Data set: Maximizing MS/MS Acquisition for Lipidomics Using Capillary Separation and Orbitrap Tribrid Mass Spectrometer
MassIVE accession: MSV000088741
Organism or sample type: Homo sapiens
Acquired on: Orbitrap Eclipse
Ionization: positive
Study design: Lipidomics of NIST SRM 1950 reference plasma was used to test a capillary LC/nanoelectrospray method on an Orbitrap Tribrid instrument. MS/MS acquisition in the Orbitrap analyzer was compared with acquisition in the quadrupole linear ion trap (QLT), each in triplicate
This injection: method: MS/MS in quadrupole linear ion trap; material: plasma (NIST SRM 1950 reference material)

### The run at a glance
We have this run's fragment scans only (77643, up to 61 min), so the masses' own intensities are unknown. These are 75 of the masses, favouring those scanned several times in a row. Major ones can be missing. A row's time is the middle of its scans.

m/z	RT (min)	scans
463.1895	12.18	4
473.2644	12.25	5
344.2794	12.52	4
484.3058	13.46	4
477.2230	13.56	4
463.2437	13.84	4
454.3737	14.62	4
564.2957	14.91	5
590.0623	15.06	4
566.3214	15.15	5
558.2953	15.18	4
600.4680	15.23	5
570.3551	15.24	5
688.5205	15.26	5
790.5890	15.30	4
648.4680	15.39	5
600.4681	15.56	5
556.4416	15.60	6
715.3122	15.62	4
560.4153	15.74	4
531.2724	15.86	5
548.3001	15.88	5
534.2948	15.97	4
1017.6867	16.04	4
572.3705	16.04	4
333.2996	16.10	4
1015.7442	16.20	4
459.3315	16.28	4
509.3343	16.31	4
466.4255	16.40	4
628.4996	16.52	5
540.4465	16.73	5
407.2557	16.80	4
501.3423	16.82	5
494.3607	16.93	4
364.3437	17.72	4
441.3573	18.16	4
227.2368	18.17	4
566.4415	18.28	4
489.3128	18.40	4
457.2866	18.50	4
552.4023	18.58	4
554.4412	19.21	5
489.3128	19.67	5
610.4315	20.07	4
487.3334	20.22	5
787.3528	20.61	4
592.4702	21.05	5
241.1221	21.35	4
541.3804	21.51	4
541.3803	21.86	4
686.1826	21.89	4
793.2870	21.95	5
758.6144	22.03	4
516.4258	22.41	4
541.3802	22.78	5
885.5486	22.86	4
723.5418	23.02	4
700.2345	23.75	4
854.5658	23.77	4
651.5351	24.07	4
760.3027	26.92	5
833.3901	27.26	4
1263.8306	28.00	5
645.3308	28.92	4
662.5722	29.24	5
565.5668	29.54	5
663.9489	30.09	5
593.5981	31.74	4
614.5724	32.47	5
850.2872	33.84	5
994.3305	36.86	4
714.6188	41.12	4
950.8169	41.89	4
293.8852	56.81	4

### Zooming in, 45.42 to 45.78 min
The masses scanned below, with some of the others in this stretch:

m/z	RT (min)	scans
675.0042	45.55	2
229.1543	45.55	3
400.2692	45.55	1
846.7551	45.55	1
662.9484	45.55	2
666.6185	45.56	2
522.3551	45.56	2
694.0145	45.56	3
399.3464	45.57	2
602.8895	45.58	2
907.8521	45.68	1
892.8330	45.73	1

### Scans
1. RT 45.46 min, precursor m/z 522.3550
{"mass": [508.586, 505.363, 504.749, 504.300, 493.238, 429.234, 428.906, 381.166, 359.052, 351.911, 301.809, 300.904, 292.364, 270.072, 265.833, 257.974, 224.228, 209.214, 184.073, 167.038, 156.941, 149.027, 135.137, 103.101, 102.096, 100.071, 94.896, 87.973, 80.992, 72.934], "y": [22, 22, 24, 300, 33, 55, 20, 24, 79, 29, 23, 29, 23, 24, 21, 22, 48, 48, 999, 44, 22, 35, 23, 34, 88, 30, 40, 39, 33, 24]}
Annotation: The ion is C26H53NO7P+. (p = 0.91). Likely class: Glycerophospholipids.
Peak formulas, by exact mass: 184.073 = C5H15NO4P+

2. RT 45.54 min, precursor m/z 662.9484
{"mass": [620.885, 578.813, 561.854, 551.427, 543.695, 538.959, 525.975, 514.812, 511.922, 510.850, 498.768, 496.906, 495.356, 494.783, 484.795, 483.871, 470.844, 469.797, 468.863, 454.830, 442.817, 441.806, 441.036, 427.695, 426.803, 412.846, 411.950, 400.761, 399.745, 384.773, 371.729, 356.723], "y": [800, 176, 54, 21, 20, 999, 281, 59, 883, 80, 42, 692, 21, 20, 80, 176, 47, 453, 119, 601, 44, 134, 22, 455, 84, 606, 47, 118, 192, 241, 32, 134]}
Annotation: Reads as inorganic or metal-containing ion. (p = 0.65)

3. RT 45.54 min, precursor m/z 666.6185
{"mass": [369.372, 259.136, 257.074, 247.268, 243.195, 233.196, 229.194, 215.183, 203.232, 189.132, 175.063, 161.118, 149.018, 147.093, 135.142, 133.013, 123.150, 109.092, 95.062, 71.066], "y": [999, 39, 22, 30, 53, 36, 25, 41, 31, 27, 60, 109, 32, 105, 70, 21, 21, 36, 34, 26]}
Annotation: [M+NH4]+ of CE 18:2, C45H76O2. This scan alone may not settle the call. (p = 0.93).
Peak formulas, by exact mass: 369.372 = C24H49O2+

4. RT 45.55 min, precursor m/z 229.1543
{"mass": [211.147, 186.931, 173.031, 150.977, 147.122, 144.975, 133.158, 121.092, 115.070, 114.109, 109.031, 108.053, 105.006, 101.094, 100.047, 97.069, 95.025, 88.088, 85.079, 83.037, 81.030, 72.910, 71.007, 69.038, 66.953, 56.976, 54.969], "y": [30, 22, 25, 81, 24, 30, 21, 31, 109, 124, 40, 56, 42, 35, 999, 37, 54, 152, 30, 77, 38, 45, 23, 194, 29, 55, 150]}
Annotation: Best ion formula, uncertain: C11H21N2O3+. This scan alone may not settle the call. Some main peaks are unassigned, so the spectrum may be mixed.

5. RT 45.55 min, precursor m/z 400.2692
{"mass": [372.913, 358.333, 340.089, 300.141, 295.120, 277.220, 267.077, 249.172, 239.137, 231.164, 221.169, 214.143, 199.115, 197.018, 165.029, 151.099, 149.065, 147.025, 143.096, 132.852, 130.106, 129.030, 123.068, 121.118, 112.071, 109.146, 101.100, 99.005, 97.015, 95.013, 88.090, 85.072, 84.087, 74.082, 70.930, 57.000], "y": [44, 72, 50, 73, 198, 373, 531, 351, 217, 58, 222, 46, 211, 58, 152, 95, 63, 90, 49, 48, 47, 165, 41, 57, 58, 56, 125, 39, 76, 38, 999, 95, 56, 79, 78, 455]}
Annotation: Best ion formula, uncertain: C21H38NO6+. Some main peaks are unassigned, so the spectrum may be mixed.

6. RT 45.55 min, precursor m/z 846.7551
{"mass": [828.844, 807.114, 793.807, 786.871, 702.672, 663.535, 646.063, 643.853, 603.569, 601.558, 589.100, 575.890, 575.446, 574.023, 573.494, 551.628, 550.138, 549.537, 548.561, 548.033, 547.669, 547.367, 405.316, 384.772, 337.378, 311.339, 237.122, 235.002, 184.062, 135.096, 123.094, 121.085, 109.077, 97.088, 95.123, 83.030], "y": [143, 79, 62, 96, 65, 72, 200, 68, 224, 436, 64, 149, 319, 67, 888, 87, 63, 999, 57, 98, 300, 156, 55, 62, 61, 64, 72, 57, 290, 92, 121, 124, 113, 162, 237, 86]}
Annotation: Best ion formula, uncertain: C53H100NO6+.

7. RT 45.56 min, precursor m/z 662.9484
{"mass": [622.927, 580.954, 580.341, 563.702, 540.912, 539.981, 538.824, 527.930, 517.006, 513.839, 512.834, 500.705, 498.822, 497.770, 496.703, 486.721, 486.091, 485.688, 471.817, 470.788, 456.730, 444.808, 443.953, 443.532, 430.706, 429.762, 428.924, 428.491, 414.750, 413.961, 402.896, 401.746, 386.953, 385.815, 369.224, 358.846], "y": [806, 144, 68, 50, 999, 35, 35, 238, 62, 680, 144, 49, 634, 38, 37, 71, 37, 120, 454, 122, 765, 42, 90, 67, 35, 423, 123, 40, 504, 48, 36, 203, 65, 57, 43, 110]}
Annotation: Reads as inorganic or metal-containing ion. (p = 0.65)

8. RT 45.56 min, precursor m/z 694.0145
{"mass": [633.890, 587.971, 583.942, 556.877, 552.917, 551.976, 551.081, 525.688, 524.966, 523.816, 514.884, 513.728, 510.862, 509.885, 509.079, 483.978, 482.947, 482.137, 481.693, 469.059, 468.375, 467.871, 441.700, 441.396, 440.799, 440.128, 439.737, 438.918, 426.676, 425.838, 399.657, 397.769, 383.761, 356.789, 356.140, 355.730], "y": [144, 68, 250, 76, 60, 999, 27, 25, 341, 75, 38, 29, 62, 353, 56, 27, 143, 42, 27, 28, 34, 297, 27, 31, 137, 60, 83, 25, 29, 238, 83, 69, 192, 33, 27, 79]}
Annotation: Reads as inorganic or metal-containing ion. (p = 0.65)

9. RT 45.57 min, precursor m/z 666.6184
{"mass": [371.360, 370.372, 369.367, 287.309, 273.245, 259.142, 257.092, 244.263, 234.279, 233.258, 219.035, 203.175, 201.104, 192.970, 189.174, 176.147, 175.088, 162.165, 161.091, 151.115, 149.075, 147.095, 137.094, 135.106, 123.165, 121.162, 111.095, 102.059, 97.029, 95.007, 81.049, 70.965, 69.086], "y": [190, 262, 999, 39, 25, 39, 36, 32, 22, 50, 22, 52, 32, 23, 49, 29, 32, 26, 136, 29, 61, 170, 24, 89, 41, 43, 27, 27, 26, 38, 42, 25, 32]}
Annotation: The ion is C45H80NO2+. This scan alone may not settle the call. Some main peaks are unassigned, so the spectrum may be mixed.

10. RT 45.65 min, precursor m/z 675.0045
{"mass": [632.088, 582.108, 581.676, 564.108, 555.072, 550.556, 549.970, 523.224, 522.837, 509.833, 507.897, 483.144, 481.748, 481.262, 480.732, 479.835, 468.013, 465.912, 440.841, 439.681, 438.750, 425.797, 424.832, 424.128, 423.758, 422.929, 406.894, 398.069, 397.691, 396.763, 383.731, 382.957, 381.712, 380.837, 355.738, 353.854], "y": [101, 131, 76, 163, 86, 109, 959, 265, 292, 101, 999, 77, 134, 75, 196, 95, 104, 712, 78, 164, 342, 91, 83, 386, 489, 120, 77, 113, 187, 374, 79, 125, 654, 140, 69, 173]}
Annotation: Reads as inorganic or metal-containing ion. (p = 0.65)

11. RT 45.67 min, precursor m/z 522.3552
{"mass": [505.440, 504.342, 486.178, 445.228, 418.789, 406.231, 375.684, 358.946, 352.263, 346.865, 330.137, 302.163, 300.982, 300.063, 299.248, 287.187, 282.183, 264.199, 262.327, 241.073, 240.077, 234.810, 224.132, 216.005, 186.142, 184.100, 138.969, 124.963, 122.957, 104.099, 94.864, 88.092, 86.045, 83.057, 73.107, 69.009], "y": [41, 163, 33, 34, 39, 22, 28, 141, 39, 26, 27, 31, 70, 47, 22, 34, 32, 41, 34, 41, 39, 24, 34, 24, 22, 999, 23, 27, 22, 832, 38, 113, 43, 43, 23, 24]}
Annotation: Best ion formula, uncertain: C26H53NO7P+. (p = 0.85). Likely class: Glycerophospholipids.
Peak formulas, by exact mass: 504.342 = C26H51NO6P+ loss of H2O

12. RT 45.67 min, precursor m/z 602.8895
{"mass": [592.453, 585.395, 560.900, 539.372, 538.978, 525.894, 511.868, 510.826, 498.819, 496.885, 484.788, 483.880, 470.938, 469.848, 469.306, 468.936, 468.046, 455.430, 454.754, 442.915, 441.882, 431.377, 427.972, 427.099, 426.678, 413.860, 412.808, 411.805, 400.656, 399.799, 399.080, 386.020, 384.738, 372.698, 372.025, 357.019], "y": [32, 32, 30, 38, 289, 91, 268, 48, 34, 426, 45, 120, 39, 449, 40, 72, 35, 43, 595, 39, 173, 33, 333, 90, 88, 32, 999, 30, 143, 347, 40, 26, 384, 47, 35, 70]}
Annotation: Reads as inorganic or metal-containing ion. (p = 0.65)

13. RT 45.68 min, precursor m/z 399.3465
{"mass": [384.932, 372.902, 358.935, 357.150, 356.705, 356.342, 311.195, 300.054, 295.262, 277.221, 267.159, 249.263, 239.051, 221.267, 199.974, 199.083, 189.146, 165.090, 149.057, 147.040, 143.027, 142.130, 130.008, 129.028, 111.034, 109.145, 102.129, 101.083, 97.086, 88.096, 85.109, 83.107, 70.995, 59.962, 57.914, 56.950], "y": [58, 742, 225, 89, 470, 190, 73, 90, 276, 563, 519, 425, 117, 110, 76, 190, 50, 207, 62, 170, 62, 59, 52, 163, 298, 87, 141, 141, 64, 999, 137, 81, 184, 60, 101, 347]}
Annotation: Best ion formula, uncertain: C24H47O4+. Some main peaks are unassigned, so the spectrum may be mixed.

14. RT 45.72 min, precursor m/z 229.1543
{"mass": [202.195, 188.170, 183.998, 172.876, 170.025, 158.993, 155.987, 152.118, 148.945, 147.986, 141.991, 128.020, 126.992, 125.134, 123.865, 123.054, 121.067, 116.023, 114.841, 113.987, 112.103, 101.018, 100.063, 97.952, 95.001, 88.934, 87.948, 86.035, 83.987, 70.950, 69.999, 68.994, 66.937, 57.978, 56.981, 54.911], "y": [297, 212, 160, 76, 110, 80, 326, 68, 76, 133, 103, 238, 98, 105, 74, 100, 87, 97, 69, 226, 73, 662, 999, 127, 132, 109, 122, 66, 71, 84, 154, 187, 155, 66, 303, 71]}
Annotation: Best ion formula, uncertain: C11H21N2O3+. This scan alone may not settle the call. Some main peaks are unassigned, so the spectrum may be mixed.

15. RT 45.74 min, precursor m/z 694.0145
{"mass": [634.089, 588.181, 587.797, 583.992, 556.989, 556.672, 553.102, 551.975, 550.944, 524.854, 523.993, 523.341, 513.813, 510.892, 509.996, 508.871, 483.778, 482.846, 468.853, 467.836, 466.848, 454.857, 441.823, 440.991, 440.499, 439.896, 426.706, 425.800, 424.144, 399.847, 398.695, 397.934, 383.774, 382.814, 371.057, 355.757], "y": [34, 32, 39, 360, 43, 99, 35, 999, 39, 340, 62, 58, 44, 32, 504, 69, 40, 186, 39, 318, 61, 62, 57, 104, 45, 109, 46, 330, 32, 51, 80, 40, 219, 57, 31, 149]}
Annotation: Reads as inorganic or metal-containing ion. (p = 0.65)

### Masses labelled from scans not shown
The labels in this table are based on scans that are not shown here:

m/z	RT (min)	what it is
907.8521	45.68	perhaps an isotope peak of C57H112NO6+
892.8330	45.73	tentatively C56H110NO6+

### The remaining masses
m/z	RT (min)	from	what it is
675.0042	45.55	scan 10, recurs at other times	probably an inorganic or metal-containing ion (perhaps background, or a peak's tail)
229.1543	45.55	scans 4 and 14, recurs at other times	tentatively C11H21N2O3+ (the spectrum may be mixed) (perhaps background, or a peak's tail)
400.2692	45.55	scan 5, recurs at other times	tentatively C21H38NO6+ (the spectrum may be mixed) (perhaps background, or a peak's tail)
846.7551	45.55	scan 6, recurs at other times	tentatively C53H100NO6+ (perhaps background, or a peak's tail)
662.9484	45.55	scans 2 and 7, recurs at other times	probably an inorganic or metal-containing ion (perhaps background, or a peak's tail)
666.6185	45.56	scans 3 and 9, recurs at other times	likely CE 18:2, C45H76O2 [M+NH4]+ (perhaps background, or a peak's tail)
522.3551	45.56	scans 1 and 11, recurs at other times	C26H53NO7P+ (perhaps background, or a peak's tail)
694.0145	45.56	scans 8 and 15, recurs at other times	probably an inorganic or metal-containing ion (perhaps background, or a peak's tail)
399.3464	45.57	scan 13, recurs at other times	tentatively C24H47O4+ (the spectrum may be mixed) (perhaps background, or a peak's tail)
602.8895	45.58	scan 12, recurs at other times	probably an inorganic or metal-containing ion (perhaps background, or a peak's tail)